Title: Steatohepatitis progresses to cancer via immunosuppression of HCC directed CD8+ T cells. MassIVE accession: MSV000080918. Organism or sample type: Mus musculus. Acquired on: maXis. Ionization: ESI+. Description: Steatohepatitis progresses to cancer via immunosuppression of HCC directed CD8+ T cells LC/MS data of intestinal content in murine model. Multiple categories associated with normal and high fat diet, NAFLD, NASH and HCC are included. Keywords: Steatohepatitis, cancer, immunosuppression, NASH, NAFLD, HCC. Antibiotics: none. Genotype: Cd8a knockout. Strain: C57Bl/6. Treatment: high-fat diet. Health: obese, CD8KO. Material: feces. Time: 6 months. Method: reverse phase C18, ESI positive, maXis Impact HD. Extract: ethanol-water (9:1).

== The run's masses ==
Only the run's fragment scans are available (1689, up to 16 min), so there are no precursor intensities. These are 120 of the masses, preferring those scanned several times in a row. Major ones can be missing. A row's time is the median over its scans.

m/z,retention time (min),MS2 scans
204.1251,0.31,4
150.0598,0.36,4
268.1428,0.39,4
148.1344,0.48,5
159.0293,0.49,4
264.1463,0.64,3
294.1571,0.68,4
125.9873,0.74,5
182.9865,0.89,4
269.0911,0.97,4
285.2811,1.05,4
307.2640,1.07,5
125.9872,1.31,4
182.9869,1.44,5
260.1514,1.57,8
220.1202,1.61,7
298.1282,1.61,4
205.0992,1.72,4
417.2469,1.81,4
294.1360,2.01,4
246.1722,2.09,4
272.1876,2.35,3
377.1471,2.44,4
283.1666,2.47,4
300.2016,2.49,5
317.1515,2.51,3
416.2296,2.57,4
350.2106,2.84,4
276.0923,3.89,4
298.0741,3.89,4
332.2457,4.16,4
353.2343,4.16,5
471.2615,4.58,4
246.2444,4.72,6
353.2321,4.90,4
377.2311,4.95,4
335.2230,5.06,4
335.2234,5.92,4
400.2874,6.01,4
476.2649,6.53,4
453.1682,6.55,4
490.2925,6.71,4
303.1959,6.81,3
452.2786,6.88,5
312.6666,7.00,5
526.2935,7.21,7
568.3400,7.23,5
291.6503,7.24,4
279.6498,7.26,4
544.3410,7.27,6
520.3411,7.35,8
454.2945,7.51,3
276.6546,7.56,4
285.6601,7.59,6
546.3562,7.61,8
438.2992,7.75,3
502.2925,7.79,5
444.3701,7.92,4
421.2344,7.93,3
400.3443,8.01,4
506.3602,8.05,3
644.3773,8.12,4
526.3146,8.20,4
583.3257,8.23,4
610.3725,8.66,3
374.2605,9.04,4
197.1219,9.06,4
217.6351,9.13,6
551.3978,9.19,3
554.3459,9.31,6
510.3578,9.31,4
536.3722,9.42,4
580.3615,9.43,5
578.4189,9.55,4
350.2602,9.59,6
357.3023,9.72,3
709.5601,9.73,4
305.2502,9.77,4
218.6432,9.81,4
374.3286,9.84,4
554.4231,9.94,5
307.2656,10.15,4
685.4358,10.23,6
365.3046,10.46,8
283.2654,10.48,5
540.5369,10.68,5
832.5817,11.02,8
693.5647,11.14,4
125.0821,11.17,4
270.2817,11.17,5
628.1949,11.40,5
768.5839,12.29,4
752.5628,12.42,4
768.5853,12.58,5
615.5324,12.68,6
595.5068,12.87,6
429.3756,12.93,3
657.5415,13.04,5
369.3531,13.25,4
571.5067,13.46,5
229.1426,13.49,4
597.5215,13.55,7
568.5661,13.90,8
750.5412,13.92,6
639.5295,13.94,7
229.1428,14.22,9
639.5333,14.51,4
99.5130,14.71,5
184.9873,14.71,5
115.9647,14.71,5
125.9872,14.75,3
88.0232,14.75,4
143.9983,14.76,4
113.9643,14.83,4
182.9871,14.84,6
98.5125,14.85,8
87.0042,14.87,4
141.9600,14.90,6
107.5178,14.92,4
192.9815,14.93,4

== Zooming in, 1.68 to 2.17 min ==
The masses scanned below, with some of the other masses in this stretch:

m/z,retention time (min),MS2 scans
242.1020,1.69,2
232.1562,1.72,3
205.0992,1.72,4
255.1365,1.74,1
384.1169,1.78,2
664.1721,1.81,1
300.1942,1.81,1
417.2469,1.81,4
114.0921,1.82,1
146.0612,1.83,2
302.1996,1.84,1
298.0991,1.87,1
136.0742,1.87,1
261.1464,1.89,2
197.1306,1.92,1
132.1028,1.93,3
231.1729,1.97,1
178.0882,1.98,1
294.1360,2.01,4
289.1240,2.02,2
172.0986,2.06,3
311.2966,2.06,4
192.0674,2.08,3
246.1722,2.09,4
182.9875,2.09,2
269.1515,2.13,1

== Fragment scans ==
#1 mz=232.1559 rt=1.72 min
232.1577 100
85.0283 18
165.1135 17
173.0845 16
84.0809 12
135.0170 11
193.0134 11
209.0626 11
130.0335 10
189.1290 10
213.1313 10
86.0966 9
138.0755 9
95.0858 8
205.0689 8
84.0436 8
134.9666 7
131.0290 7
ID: The ion is C11H22NO4+. This scan alone may not settle the call.

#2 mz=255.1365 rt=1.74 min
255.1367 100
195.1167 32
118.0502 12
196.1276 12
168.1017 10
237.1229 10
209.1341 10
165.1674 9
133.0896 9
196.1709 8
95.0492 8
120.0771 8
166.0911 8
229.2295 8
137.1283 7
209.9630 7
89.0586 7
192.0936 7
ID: Tentative composition C12H19N2O4+. This scan alone may not settle the call.

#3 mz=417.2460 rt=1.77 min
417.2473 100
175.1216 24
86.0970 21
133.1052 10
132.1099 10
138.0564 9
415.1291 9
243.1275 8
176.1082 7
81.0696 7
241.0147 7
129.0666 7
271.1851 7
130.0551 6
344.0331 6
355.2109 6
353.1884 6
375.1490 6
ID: Tentative composition C17H33N6O6+. This scan alone may not settle the call.
Annotated peaks:
  m/z 417.2473 C17H33N6O6+ (precursor)
  m/z 355.2109 C15H27N6O4+ (C2H6O2 lost)
  m/z 176.1082 C11H14NO+
  m/z 138.0564 C7H8NO2+
  m/z 129.0666 C5H9N2O2+
  m/z 86.0970 C5H12N+
  m/z 81.0696 C6H9+

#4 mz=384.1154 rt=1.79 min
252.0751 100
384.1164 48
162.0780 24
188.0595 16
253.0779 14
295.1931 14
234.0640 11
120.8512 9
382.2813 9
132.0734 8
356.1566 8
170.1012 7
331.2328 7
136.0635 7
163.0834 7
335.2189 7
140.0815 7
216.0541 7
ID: Tentatively S-N6-succinyladenosine, O=C(O)CC(Nc1ncnc2c1ncn2C1OC(CO)C(O)C1O)C(=O)O (C14H17N5O8, [M+H]+).
Annotated peaks:
  m/z 384.1164 C14H18N5O8+ (precursor)
  m/z 252.0751 C9H10N5O4+
  m/z 140.0815 C6H10N3O+
  m/z 136.0635 C5H6N5+
Ranked candidates for C14H17N5O8 [M+H]+:
  S-N6-succinyladenosine, O=C(O)CC(Nc1ncnc2c1ncn2C1OC(CO)C(O)C1O)C(=O)O 51%
  none of these 49%

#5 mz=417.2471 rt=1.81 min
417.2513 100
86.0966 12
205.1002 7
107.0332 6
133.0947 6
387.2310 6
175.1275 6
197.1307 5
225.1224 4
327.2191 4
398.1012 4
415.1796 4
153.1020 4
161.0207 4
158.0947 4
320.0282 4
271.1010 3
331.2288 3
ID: Likely formula C17H32N6O6 ([M+H]+, ion C17H33N6O6+). Class: Polypeptides. This scan alone may not settle the call.
Annotated peaks:
  m/z 417.2513 C17H33N6O6+ (precursor)
  m/z 327.2191 C14H27N6O3+ (C3H6O3 lost)
  m/z 197.1307 C10H17N2O2+
  m/z 86.0966 C5H12N+

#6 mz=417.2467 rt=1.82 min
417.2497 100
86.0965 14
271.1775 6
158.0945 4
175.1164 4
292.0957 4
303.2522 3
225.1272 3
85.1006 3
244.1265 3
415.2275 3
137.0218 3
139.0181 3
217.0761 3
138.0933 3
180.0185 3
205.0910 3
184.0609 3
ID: Likely formula C17H32N6O6 ([M+H]+, ion C17H33N6O6+). Class: Polypeptides. This scan alone may not settle the call.
Annotated peaks:
  m/z 417.2497 C17H33N6O6+ (precursor)
  m/z 303.2522 C13H31N6O2+
  m/z 271.1775 C12H23N4O3+
  m/z 244.1265 C5H18N5O6+
  m/z 217.0761 C15H9N2+
  m/z 158.0945 C6H12N3O2+
  m/z 138.0933 C8H12NO+
  m/z 86.0965 C5H12N+
  m/z 85.1006 C6H13+

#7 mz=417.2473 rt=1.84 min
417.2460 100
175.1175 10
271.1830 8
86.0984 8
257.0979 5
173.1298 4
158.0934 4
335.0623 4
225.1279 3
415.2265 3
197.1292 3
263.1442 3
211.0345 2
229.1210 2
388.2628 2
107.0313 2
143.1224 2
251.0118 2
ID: Likely formula C17H32N6O6 ([M+H]+, ion C17H33N6O6+). Class: Polypeptides. This scan alone may not settle the call.
Annotated peaks:
  m/z 417.2460 C17H33N6O6+ (precursor)
  m/z 197.1292 C10H17N2O2+
  m/z 173.1298 C8H17N2O2+
  m/z 158.0934 C6H12N3O2+
  m/z 86.0984 C5H12N+

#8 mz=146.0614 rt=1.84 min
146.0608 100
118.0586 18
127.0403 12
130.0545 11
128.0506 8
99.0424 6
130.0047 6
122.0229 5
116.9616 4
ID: Tentative composition C9H8NO+. This scan alone may not settle the call.

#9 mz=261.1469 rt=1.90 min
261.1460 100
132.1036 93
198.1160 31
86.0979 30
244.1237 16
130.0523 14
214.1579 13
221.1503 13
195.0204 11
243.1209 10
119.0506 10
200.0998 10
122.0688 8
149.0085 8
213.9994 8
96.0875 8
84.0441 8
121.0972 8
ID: [M+H]+ of C11H20N2O5; a weak lead is gamma-Glutamylleucine, CC(C)CC(NC(=O)CCC(N)C(=O)O)C(=O)O or something close to it. Class: Carboxylic acids and derivatives.
Annotated peaks:
  m/z 261.1460 C11H21N2O5+ (precursor)
  m/z 132.1036 C6H14NO2+
  m/z 130.0523 C5H8NO3+
  m/z 121.0972 C4H13N2O2+
  m/z 119.0506 C8H7O+
  m/z 86.0979 C5H12N+
  m/z 84.0441 C4H6NO+
Ranked candidates for C11H20N2O5 [M+H]+:
  gamma-Glutamylleucine, CC(C)CC(NC(=O)CCC(N)C(=O)O)C(=O)O 34%
  gamma-Glu-Ile, CCC(C)C(NC(=O)CCC(N)C(=O)O)C(=O)O 24%
  2-[[(4S)-4-amino-4-carboxybutanoyl]amino]hexanoic acid, CCCCC(NC(=O)CCC(N)C(=O)O)C(=O)O 8%
  none of these 34%

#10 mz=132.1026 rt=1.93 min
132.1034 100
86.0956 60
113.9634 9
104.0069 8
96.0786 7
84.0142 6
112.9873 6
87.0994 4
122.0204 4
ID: Likely formula C6H13NO2 ([M+H]+, ion C6H14NO2+). Class: Carboxylic acids and derivatives. This scan alone may not settle the call.
Annotated peaks:
  m/z 132.1034 C6H14NO2+ (precursor)
  m/z 86.0956 C5H12N+ (CH2O2 lost)
Ranked candidates for C6H13NO2 [M+H]+:
  Leucine, CC(C)CC(N)C(=O)O 44%
  Isoleucine, CCC(C)C(N)C(=O)O 9%
  none of these 47%

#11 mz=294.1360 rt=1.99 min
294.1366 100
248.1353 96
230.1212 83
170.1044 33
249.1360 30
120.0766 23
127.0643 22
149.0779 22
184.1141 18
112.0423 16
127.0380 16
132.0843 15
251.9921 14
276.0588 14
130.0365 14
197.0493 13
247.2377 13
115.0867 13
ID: Tentative composition C15H20NO5+. This scan alone may not settle the call.

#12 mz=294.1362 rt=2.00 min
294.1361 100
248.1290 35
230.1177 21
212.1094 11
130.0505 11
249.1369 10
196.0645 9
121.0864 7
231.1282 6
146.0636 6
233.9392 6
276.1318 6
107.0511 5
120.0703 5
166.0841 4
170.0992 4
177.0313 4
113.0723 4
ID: Tentative composition C15H20NO5+.
Annotated peaks:
  m/z 294.1361 C15H20NO5+ (precursor)
  m/z 248.1290 C14H18NO3+ (CH2O2 lost)
  m/z 230.1177 C14H16NO2+ (CH2O2 + H2O lost)
  m/z 212.1094 C14H14NO+
  m/z 170.0992 C12H12N+
  m/z 130.0505 C5H8NO3+
  m/z 121.0864 C5H13O3+
  m/z 107.0511 C7H7O+

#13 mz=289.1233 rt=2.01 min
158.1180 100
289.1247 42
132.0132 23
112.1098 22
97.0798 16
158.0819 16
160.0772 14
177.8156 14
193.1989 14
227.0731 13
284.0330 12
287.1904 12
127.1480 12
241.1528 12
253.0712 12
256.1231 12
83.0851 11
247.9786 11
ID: Low-mass fragments fit 127.1480 C9H19+, 83.0851 C6H11+.

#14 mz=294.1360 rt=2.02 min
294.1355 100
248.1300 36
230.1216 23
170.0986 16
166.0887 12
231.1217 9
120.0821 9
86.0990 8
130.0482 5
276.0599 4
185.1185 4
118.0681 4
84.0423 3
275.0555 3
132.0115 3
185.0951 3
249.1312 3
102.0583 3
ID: Tentative composition C15H20NO5+.
Annotated peaks:
  m/z 294.1355 C15H20NO5+ (precursor)
  m/z 248.1300 C14H18NO3+ (CH2O2 lost)
  m/z 230.1216 C14H16NO2+ (CH2O2 + H2O lost)
  m/z 185.1185 C10H17O3+
  m/z 170.0986 C12H12N+
  m/z 166.0887 C9H12NO2+
  m/z 120.0821 C8H10N+

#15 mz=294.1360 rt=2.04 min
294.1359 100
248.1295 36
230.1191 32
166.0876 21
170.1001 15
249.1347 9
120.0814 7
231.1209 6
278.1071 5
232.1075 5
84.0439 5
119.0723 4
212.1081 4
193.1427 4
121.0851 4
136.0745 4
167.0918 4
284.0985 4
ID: Tentative composition C15H20NO5+.
Annotated peaks:
  m/z 294.1359 C15H20NO5+ (precursor)
  m/z 278.1071 C14H16NO5+ (CH4 lost)
  m/z 248.1295 C14H18NO3+ (CH2O2 lost)
  m/z 230.1191 C14H16NO2+ (CH2O2 + H2O lost)
  m/z 212.1081 C14H14NO+
  m/z 166.0876 C9H12NO2+
  m/z 121.0851 C5H13O3+
  m/z 120.0814 C8H10N+
  m/z 119.0723 C5H11O3+
  m/z 84.0439 C4H6NO+

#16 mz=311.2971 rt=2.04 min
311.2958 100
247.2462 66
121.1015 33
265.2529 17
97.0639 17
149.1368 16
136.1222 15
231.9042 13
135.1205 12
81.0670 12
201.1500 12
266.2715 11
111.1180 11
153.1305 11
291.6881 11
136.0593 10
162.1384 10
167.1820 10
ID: Probably FA 18:1 ethyl ester, C20H38O2, as [M+H]+.

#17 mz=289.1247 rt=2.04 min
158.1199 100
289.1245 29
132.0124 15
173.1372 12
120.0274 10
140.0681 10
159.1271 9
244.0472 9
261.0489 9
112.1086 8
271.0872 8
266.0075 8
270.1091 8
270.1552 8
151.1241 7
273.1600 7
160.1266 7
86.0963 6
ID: Low-mass fragments fit 158.1199 C8H16NO2+, 86.0963 C5H12N+.

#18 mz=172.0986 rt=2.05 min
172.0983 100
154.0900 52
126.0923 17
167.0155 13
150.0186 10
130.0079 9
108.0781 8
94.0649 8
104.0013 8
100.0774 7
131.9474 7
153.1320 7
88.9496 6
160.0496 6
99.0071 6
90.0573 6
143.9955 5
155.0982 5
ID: Tentative composition C8H14NO3+. This scan alone may not settle the call.

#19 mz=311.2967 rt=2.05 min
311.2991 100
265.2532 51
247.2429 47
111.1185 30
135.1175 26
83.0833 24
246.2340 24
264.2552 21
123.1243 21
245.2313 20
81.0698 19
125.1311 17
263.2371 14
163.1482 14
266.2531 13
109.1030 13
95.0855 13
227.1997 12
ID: Probably FA 18:1 ethyl ester, C20H38O2, as [M+H]+.
Annotated peaks:
  m/z 311.2991 C20H39O2+ (precursor)
  m/z 265.2532 C18H33O+ (C2H6O lost)
  m/z 263.2371 C18H31O+
  m/z 247.2429 C18H31+
  m/z 227.1997 C14H27O2+ (C6H12 lost)
  m/z 163.1482 C12H19+
  m/z 135.1175 C10H15+
  m/z 111.1185 C8H15+
  m/z 109.1030 C8H13+
  m/z 95.0855 C7H11+
  m/z 81.0698 C6H9+

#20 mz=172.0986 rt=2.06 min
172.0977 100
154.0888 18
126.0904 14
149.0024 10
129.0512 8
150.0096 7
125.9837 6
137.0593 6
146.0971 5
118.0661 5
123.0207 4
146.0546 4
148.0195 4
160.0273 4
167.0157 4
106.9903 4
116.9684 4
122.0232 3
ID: Tentative composition C8H14NO3+.

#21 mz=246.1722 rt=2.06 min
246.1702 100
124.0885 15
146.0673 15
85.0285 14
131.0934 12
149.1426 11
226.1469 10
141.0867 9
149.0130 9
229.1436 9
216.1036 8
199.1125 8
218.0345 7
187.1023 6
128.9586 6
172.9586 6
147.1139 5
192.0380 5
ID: Tentative composition C12H24NO4+. This scan alone may not settle the call.

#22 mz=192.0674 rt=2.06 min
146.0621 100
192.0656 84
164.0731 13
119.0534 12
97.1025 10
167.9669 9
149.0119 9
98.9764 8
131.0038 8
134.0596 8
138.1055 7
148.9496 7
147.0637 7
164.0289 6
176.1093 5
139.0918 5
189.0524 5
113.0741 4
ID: Likely formula C10H9NO3 ([M+H]+, ion C10H10NO3+).
Annotated peaks:
  m/z 192.0656 C10H10NO3+ (precursor)
  m/z 164.0731 C9H10NO2+ (CO lost)
  m/z 146.0621 C9H8NO+ (CH2O2 lost)
  m/z 134.0596 C8H8NO+ (C2H2O2 lost)

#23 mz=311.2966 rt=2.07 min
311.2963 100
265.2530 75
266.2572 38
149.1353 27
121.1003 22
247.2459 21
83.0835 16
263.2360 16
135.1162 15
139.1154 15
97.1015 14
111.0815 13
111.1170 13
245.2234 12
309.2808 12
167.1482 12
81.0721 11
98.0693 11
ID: Likely formula C20H38O2 ([M+H]+, ion C20H39O2+). Class: Fatty Acyls.
Annotated peaks:
  m/z 311.2963 C20H39O2+ (precursor)
  m/z 265.2530 C18H33O+ (C2H6O lost)
  m/z 263.2360 C18H31O+
  m/z 247.2459 C18H31+
  m/z 135.1162 C10H15+
  m/z 121.1003 C9H13+
  m/z 111.1170 C8H15+
  m/z 111.0815 C7H11O+
  m/z 97.1015 C7H13+
  m/z 81.0721 C6H9+

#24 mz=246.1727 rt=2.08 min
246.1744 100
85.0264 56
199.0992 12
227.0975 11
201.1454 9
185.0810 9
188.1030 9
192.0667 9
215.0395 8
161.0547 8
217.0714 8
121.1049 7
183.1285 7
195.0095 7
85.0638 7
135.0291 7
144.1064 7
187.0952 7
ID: The ion is C12H24NO4+. This scan alone may not settle the call.

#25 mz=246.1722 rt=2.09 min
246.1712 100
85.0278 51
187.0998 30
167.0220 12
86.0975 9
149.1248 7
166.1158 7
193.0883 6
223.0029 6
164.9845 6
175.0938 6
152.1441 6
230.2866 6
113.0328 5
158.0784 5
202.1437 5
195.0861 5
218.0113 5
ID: The ion is C12H24NO4+. This scan alone may not settle the call.
Annotated peaks:
  m/z 246.1712 C12H24NO4+ (precursor)
  m/z 202.1437 C10H20NO3+ (C2H4O lost)
  m/z 187.0998 C9H15O4+ (C3H9N lost)
  m/z 152.1441 C10H18N+ (C2H6O4 lost)
  m/z 86.0975 C5H12N+
  m/z 85.0278 C4H5O2+

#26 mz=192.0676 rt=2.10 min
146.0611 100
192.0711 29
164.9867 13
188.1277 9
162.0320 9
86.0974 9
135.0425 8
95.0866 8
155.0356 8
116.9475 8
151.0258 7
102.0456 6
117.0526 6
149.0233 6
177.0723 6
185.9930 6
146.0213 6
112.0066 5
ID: Likely formula C10H9NO3 ([M+H]+, ion C10H10NO3+). This scan alone may not settle the call.
Annotated peaks:
  m/z 149.0233 C8H5O3+ (C2H5N lost)
  m/z 146.0611 C9H8NO+ (CH2O2 lost)
Ranked candidates for C10H9NO3 [M+H]+:
  5-hydroxyindole-3-acetic acid, O=C(O)Cc1c[nH]c2ccc(O)cc12 11%
  none of these 89%

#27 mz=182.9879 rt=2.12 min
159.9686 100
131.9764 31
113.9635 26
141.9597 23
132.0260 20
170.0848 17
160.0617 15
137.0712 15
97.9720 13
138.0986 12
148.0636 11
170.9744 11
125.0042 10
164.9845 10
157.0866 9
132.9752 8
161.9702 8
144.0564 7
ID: Reads as inorganic or metal-containing ion. This scan alone may not settle the call.

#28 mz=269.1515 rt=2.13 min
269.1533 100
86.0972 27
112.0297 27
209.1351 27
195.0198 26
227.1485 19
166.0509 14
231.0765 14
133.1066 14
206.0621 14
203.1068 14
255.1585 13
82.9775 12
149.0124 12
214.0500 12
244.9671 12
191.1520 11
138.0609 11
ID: Tentative composition C13H21N2O4+. This scan alone may not settle the call.

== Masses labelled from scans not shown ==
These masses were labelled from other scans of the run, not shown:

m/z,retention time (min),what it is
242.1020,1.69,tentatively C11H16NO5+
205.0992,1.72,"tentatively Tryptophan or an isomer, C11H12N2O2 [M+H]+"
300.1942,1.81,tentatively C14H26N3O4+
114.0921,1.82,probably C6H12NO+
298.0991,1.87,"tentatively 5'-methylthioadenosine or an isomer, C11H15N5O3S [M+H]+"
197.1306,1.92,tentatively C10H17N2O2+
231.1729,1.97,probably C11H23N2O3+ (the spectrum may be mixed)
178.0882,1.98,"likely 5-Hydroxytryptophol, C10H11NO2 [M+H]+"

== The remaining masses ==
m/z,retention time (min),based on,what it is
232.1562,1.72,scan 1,probably C11H22NO4+
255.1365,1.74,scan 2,tentatively C12H19N2O4+
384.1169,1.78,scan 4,"tentatively S-N6-succinyladenosine, C14H17N5O8 [M+H]+"
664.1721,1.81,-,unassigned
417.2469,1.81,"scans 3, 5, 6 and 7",probably C17H32N6O6 [M+H]+
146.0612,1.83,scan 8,tentatively C9H8NO+
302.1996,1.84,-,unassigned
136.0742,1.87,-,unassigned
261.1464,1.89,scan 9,"tentatively gamma-Glutamylleucine or an isomer, C11H20N2O5 [M+H]+"
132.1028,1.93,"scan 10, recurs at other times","probably C6H13NO2 [M+H]+ (perhaps background, or a peak's tail)"
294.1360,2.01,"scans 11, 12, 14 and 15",tentatively C15H20NO5+
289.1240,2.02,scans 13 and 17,unassigned
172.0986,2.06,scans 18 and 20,tentatively C8H14NO3+
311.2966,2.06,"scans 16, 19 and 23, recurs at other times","likely FA 18:1 ethyl ester, C20H38O2 [M+H]+ (perhaps background, or a peak's tail)"
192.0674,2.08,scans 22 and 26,probably C10H9NO3 [M+H]+
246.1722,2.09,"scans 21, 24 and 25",tentatively C12H24NO4+
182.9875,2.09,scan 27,probably an inorganic or metal-containing ion
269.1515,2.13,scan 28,tentatively C13H21N2O4+